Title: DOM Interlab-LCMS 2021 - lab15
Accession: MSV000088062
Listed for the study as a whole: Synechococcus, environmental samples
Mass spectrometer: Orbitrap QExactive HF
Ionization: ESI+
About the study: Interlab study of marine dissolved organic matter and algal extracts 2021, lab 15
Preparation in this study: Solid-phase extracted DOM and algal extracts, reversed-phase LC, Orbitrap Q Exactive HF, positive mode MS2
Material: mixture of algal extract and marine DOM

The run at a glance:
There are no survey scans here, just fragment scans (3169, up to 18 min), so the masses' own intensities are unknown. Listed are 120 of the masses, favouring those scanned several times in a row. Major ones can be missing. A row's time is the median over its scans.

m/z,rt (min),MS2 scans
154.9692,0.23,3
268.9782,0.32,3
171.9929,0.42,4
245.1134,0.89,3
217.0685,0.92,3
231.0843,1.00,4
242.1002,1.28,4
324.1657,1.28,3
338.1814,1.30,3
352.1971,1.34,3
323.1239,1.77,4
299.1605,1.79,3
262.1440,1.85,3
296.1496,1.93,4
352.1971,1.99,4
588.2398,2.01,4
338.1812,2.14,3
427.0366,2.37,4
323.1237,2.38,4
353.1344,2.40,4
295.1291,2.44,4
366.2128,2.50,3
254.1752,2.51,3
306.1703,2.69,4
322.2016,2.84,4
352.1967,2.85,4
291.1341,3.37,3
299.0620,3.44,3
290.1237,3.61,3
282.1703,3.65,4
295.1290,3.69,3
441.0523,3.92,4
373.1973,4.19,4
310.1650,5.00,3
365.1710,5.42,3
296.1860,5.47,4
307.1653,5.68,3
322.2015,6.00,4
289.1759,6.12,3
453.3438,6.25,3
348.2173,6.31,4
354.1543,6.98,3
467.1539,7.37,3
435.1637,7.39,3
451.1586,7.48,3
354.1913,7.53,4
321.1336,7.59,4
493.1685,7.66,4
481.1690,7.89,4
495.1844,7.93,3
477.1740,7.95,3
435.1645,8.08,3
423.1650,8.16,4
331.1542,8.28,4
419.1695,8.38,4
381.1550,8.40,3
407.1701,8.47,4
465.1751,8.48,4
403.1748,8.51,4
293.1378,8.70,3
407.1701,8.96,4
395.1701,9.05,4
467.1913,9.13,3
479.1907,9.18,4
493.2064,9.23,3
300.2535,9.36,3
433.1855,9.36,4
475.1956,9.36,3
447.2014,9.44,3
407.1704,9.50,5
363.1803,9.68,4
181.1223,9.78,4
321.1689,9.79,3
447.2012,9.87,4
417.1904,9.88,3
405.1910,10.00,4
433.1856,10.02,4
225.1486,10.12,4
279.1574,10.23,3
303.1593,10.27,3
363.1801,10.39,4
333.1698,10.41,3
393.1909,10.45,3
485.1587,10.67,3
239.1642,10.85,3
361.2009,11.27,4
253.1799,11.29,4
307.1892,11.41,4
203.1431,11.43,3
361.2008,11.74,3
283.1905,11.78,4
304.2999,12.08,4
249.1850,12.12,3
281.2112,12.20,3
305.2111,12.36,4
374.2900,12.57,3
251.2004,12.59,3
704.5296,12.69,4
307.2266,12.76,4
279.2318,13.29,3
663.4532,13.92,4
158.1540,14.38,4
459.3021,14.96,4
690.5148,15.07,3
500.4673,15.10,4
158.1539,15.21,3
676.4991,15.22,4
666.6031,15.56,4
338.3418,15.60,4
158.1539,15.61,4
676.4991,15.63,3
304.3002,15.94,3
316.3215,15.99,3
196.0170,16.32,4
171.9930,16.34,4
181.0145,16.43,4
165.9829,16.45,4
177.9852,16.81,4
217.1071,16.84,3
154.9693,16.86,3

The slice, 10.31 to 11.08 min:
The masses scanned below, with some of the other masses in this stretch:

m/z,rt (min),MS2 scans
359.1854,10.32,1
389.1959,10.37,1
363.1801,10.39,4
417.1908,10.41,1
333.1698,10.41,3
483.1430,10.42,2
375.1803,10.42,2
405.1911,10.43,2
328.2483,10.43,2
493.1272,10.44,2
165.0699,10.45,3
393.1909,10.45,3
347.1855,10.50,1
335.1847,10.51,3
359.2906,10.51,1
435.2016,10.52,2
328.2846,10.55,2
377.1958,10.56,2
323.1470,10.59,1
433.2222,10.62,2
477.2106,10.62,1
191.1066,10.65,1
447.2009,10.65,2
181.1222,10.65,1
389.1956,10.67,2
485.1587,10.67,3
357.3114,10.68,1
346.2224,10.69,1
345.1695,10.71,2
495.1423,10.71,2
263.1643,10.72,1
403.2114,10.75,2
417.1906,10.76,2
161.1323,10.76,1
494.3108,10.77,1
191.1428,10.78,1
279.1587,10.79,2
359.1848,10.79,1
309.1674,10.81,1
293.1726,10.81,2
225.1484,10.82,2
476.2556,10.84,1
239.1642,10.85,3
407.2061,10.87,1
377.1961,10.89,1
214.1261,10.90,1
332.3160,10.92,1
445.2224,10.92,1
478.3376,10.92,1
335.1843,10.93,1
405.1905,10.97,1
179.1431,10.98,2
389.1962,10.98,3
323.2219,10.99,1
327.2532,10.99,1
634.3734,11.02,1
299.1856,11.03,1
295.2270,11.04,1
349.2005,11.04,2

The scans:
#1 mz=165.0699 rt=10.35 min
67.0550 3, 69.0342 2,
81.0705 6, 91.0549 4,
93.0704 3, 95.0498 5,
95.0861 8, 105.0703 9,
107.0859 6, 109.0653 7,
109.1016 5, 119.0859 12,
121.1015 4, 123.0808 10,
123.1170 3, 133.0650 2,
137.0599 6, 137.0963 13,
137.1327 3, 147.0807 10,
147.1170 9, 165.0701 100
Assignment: Fragments with one fitting formula: 91.0549 C7H7+. Commonly read as 91.0549 (benzyl or tropylium), though other structures fit. No formula scored well. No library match.

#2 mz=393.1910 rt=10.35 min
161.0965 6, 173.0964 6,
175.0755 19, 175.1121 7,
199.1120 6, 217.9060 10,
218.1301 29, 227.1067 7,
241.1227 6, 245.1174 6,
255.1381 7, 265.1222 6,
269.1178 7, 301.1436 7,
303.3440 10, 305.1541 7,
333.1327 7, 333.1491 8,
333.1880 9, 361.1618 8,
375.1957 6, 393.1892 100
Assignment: No formula scored well. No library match.

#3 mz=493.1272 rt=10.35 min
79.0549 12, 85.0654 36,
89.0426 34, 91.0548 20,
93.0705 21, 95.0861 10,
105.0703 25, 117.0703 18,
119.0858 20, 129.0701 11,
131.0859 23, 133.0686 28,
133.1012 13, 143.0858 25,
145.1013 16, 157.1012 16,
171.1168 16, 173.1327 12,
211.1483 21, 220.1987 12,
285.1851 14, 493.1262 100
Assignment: Fragments with one fitting formula: 173.1327 C13H17+, 171.1168 C13H15+, 157.1012 C12H13+, 145.1013 C11H13+, 143.0858 C11H11+, 133.1012 C10H13+, 131.0859 C10H11+, 129.0701 C10H9+, 119.0858 C9H11+, 117.0703 C9H9+, 105.0703 C8H9+, 95.0861 C7H11+, 93.0705 C7H9+, 91.0548 C7H7+, 85.0654 C5H9O+, 79.0549 C6H7+. Commonly read as 91.0548 (benzyl or tropylium), though other structures fit. Ranked ion formulas (unconfirmed): C22H25N2O9S+ 0.49. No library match.

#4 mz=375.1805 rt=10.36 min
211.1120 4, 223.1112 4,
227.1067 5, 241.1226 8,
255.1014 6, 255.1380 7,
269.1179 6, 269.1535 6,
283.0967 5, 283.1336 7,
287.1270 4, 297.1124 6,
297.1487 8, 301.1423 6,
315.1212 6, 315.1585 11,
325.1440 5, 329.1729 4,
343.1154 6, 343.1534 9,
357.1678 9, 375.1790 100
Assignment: Composition C21H27O6+; not identified further.
Fragment ions:
- 211.1120 = C15H15O+
- 227.1067 = C15H15O2+
- 241.1226 = C16H17O2+
- 255.1014 = C16H15O3+
- 255.1380 = C17H19O2+
- 269.1179 = C17H17O3+
- 269.1535 = C18H21O2+
- 283.1336 = C18H19O3+ (loss of C3H8O3)
- 297.1124 = C18H17O4+
- 297.1487 = C19H21O3+ (loss of C2H6O3)
- 325.1440 = C20H21O4+
- 375.1790 = C21H27O6+ precursor

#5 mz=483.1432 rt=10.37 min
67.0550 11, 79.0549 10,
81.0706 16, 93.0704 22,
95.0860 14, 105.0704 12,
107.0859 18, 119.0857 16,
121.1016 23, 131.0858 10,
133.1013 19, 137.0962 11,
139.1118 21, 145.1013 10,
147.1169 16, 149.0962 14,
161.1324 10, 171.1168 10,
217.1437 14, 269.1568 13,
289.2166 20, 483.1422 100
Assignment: Ranked ion formulas (unconfirmed): C29H23O7+ 0.53. Under C29H23O7+: peaks explained: 171.1168 C13H15+, 149.0962 C10H13O+, 145.1013 C11H13+, 137.0962 C9H13O+, 133.1013 C10H13+, 131.0858 C10H11+, 121.1016 C9H13+, 119.0857 C9H11+, 107.0859 C8H11+, 105.0704 C8H9+, 95.0860 C7H11+, 93.0704 C7H9+, 81.0706 C6H9+, 79.0549 C6H7+, 67.0550 C5H7+. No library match. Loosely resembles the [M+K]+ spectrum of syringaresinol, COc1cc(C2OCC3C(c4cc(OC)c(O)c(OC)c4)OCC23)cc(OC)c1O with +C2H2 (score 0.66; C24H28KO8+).

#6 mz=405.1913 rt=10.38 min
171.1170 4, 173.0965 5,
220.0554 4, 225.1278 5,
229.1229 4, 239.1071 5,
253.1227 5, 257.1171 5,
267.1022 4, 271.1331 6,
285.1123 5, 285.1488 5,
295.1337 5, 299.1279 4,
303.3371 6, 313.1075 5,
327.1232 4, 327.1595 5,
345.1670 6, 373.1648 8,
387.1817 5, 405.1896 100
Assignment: C22H29O7+; most likely C22H28O7 as [M+H]+. No structure assigned. A better scan would help confirm this.
Structure candidates for C22H28O7 [M+H]+, most likely first:
- COC(=O)C1CC(OC)C(=O)C2C1(C)CCC1C(=O)OC(c3ccoc3)CC12C 0.27
- COC(=O)C1CC(OC(C)=O)C(=O)C2C3CC(c4ccoc4)OCC3CCC12C 0.04
- not listed 0.69
Fragment ions:
- 171.1170 = C13H15+
- 173.0965 = C12H13O+
- 225.1278 = C16H17O+
- 229.1229 = C15H17O2+
- 239.1071 = C16H15O2+
- 253.1227 = C17H17O2+
- 257.1171 = C16H17O3+
- 271.1331 = C17H19O3+
- 285.1123 = C17H17O4+
- 285.1488 = C18H21O3+
- 295.1337 = C19H19O3+
- 299.1279 = C18H19O4+
- 327.1232 = C19H19O5+
- 327.1595 = C20H23O4+ (loss of C2H6O3)
- 373.1648 = C21H25O6+ (loss of CH4O)
- 387.1817 = C22H27O6+ (loss of H2O)
- 405.1896 = C22H29O7+ precursor

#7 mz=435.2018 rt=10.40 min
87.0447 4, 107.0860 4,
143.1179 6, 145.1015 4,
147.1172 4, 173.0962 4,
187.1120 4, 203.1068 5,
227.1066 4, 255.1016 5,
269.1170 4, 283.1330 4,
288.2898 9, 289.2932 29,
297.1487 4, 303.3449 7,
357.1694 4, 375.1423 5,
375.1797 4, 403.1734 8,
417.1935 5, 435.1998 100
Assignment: Neutral losses: H2O to 417.1935. Fragments with one fitting formula: 173.0962 C12H13O+, 147.1172 C11H15+, 145.1015 C11H13+, 143.1179 C7H15N2O+, 107.0860 C8H11+, 87.0447 C4H7O2+. No formula scored well. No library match.

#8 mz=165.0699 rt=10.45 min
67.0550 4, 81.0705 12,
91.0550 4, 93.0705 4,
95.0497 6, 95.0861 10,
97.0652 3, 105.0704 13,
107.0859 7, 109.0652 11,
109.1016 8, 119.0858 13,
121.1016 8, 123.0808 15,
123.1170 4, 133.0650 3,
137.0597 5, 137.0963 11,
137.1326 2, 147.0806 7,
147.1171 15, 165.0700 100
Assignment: No formula scored well. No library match.

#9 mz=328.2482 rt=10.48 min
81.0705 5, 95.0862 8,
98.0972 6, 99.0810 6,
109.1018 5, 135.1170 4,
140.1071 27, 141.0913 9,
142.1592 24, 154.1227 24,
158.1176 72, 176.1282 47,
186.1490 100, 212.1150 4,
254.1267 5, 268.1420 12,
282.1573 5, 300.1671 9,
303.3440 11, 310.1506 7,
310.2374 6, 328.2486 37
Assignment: Likely CC(C)CC1NC(=O)CCCCCCCC(C)OC(=O)CC1O or a close isomer (C18H33NO4, [M+H]+).
Fragment ions:
- 81.0705 = C6H9+
- 95.0862 = C7H11+
- 98.0972 = C6H12N+
- 99.0810 = C6H11O+
- 109.1018 = C8H13+
- 135.1170 = C10H15+
- 140.1071 = C8H14NO+
- 141.0913 = C8H13O2+
- 142.1592 = C9H20N+
- 154.1227 = C9H16NO+
- 158.1176 = C8H16NO2+
- 176.1282 = C8H18NO3+
- 186.1490 = C10H20NO2+
- 328.2486 = C18H34NO4+ precursor

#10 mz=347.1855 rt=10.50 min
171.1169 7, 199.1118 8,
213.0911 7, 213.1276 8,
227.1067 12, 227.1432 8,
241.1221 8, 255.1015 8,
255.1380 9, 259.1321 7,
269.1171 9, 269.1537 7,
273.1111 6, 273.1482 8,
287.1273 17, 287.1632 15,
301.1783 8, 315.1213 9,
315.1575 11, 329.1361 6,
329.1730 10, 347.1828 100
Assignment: Fragments with one fitting formula: 171.1169 C13H15+. No formula scored well. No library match.

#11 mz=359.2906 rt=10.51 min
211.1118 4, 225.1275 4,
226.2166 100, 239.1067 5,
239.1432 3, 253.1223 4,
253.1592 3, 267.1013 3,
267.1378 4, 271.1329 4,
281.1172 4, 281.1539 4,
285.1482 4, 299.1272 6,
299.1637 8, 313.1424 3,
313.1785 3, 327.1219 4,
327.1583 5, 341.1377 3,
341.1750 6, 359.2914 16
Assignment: C19H39N2O4+; most likely C19H38N2O4 as [M+H]+. No structure assigned.
Structure candidates for C19H38N2O4 [M+H]+, most likely first:
- CCCCCCCCCCCC(=O)NCCN(CCO)CCC(=O)O 0.15
- CCCCCCCCCCCC(=O)NCCN(CCO)C(C)C(=O)O 0.03
- not listed 0.82
Fragment ions:
- 226.2166 = C14H28NO+
- 359.2914 = C19H39N2O4+ precursor

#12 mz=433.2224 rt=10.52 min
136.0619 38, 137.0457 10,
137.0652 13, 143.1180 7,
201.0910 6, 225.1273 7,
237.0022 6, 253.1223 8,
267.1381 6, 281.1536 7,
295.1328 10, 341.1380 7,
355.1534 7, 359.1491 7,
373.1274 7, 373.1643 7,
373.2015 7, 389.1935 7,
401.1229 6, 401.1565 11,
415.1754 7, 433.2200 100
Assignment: Best ion formula, uncertain: C24H33O7+.

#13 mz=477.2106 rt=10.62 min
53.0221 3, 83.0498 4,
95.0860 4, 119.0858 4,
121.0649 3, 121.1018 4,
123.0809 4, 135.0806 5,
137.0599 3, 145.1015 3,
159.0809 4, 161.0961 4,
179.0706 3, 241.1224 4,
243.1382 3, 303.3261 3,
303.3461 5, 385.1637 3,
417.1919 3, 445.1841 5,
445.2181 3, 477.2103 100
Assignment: Best ion formula, uncertain: C25H33O9+. A better scan would help confirm this.
Fragment ions:
- 83.0498 = C5H7O+
- 95.0860 = C7H11+
- 119.0858 = C9H11+
- 121.0649 = C8H9O+
- 121.1018 = C9H13+
- 123.0809 = C8H11O+
- 135.0806 = C9H11O+
- 137.0599 = C8H9O2+
- 145.1015 = C11H13+
- 159.0809 = C11H11O+
- 161.0961 = C11H13O+
- 179.0706 = C10H11O3+
- 241.1224 = C16H17O2+
- 243.1382 = C16H19O2+
- 417.1919 = C23H29O7+ (loss of C2H4O2)
- 477.2103 = C25H33O9+ precursor

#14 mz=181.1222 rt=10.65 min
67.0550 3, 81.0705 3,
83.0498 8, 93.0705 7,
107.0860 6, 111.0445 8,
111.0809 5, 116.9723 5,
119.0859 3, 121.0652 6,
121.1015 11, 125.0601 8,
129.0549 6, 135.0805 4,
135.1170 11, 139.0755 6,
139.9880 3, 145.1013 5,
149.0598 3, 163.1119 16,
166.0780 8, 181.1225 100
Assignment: C11H17O2+; most likely C11H16O2 as [M+H]+. No structure assigned.
Structure candidates for C11H16O2 [M+H]+, most likely first:
- Dihydroactinidiolide, CC1(C)CCCC2(C)OC(=O)C=C12 0.12
- not listed 0.88
Fragment ions:
- 67.0550 = C5H7+
- 81.0705 = C6H9+
- 83.0498 = C5H7O+ (loss of C6H10O)
- 93.0705 = C7H9+ (loss of C4H8O2)
- 107.0860 = C8H11+ (loss of C3H6O2)
- 111.0445 = C6H7O2+ (loss of C5H10)
- 111.0809 = C7H11O+ (loss of C4H6O)
- 119.0859 = C9H11+ (loss of C2H6O2)
- 121.0652 = C8H9O+ (loss of C3H8O)
- 121.1015 = C9H13+ (loss of C2H4O2)
- 125.0601 = C7H9O2+ (loss of C4H8)
- 135.0805 = C9H11O+ (loss of C2H6O)
- 135.1170 = C10H15+ (loss of CH2O2)
- 139.0755 = C8H11O2+ (loss of C3H6)
- 145.1013 = C11H13+ (loss of 2 H2O)
- 163.1119 = C11H15O+ (loss of H2O)
- 181.1225 = C11H17O2+ precursor

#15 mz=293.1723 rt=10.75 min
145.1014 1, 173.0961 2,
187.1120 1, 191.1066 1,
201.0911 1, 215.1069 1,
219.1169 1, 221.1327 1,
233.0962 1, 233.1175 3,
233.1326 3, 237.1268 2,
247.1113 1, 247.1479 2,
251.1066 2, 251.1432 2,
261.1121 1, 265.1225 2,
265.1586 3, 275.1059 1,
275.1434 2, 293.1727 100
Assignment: Best ion formula, uncertain: C15H26NaO4+. The call may need more than this one scan.

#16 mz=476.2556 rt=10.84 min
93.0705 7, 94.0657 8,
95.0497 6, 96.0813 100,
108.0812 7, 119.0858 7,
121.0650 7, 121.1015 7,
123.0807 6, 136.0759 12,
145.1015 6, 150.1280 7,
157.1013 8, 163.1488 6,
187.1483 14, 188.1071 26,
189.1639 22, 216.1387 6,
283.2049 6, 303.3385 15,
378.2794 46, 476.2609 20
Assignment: Neutral losses: H3PO4 to 378.2794. Fragments with one fitting formula: 163.1488 C12H19+, 157.1013 C12H13+, 150.1280 C10H16N+, 145.1015 C11H13+, 136.0759 C8H10NO+, 123.0807 C8H11O+, 121.1015 C9H13+, 121.0650 C8H9O+, 119.0858 C9H11+, 108.0812 C7H10N+, 96.0813 C6H10N+, 95.0497 C6H7O+, 94.0657 C6H8N+, 93.0705 C7H9+. Ranked ion formulas (unconfirmed): C26H39NO5P+ 0.20. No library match.

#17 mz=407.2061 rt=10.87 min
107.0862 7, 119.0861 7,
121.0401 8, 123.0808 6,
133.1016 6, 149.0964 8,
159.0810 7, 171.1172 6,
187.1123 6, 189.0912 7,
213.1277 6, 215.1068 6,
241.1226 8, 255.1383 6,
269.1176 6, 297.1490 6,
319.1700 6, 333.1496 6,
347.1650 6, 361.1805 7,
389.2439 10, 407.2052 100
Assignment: C22H31O7+; most likely C22H30O7 as [M+H]+. No structure assigned. A better scan would help confirm this.
Fragment ions:
- 107.0862 = C8H11+
- 119.0861 = C9H11+
- 123.0808 = C8H11O+
- 133.1016 = C10H13+
- 149.0964 = C10H13O+
- 159.0810 = C11H11O+
- 171.1172 = C13H15+
- 187.1123 = C13H15O+
- 189.0912 = C12H13O2+
- 213.1277 = C15H17O+
- 215.1068 = C14H15O2+
- 241.1226 = C16H17O2+
- 255.1383 = C17H19O2+
- 297.1490 = C19H21O3+
- 407.2052 = C22H31O7+ precursor

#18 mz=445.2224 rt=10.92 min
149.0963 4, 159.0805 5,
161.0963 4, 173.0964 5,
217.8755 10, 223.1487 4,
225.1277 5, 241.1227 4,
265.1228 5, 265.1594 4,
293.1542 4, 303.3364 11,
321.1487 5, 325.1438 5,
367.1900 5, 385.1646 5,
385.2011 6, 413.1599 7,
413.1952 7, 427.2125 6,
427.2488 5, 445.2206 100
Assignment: Best ion formula, uncertain: C25H33O7+.
Fragment ions:
- 149.0963 = C10H13O+
- 159.0805 = C11H11O+
- 161.0963 = C11H13O+
- 173.0964 = C12H13O+
- 223.1487 = C17H19+
- 225.1277 = C16H17O+
- 241.1227 = C16H17O2+
- 265.1228 = C18H17O2+
- 265.1594 = C19H21O+
- 293.1542 = C20H21O2+
- 325.1438 = C20H21O4+
- 385.1646 = C22H25O6+ (loss of C3H8O)
- 385.2011 = C23H29O5+ (loss of C2H4O2)
- 427.2125 = C25H31O6+ (loss of H2O)
- 445.2206 = C25H33O7+ precursor

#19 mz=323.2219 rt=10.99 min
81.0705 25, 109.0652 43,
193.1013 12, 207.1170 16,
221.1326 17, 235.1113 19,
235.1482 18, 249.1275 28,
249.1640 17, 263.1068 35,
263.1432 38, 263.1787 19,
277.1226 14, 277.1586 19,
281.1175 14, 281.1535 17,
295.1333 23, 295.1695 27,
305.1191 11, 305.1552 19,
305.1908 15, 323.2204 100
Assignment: Best ion formula, uncertain: C19H31O4+.

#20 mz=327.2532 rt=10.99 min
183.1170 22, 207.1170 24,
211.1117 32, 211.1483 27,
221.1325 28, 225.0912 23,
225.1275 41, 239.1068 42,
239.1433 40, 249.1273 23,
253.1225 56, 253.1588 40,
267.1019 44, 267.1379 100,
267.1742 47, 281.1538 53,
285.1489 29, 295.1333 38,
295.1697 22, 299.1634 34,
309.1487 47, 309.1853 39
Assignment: Best ion formula, uncertain: C19H35O4+. This ion alone may not settle the call.

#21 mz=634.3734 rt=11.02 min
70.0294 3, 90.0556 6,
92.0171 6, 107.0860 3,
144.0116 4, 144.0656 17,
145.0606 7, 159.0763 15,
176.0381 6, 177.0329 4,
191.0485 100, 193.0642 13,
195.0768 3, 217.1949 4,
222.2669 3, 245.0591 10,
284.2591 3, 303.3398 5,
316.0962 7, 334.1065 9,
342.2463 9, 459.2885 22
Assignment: Fragments with one fitting formula: 144.0656 C6H10NO3+, 90.0556 C3H8NO2+. No formula scored well. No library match.

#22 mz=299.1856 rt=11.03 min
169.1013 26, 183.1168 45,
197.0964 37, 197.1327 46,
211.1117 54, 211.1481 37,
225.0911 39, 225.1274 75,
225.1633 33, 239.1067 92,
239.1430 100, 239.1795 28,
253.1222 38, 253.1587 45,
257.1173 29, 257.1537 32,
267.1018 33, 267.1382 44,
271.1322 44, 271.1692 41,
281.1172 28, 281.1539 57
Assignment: Probably not a sample metabolite as such: calcium adduct ion, CaC11H30N3O2Na+.

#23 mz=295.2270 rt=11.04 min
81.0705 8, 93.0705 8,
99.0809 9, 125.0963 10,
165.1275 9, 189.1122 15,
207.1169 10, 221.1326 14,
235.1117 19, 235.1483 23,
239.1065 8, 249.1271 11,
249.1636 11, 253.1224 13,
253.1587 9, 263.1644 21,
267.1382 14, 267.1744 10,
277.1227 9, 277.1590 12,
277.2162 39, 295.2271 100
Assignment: Composition C18H31O3+; not identified further.

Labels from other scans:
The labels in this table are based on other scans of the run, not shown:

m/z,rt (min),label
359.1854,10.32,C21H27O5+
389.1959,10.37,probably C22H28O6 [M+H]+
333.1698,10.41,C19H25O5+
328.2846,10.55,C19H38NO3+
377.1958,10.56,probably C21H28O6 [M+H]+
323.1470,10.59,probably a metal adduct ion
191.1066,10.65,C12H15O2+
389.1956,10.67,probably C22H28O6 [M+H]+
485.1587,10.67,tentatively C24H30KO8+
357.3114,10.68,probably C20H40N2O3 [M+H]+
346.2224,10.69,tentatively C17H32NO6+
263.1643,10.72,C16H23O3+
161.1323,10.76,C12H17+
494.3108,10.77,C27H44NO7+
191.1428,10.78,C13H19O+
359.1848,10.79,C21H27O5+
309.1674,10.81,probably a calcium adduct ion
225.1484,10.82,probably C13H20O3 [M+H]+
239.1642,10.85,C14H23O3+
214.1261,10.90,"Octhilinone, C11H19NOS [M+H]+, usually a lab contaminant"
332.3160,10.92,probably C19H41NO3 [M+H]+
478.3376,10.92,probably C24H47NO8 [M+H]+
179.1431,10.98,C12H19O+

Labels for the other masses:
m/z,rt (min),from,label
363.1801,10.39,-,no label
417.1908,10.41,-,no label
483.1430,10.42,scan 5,no label
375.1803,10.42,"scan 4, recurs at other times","C21H27O6+ (perhaps background, or a peak's tail)"
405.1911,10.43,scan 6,probably C22H28O7 [M+H]+
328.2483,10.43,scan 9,"likely CC(C)CC1NC(=O)CCCCCCCC(C)OC(=O)CC1O or an isomer, C18H33NO4 [M+H]+"
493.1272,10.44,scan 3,no label
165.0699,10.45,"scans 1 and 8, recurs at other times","no label (perhaps background, or a peak's tail)"
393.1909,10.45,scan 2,no label
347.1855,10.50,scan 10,no label
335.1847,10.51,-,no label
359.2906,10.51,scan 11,probably C19H38N2O4 [M+H]+
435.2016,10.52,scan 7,no label
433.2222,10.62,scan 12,tentatively C24H33O7+
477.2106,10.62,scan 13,tentatively C25H33O9+
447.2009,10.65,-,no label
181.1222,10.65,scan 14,probably C11H16O2 [M+H]+
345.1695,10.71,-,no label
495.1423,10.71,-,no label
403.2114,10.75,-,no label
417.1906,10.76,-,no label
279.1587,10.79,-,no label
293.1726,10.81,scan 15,tentatively C15H26NaO4+
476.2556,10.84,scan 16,no label
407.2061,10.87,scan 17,probably C22H30O7 [M+H]+
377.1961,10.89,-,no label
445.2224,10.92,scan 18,tentatively C25H33O7+
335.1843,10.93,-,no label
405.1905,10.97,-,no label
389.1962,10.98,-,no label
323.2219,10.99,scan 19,tentatively C19H31O4+
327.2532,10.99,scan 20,tentatively C19H35O4+
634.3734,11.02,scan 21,no label
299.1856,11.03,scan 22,probably a calcium adduct ion
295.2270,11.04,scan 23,probably C18H31O3+
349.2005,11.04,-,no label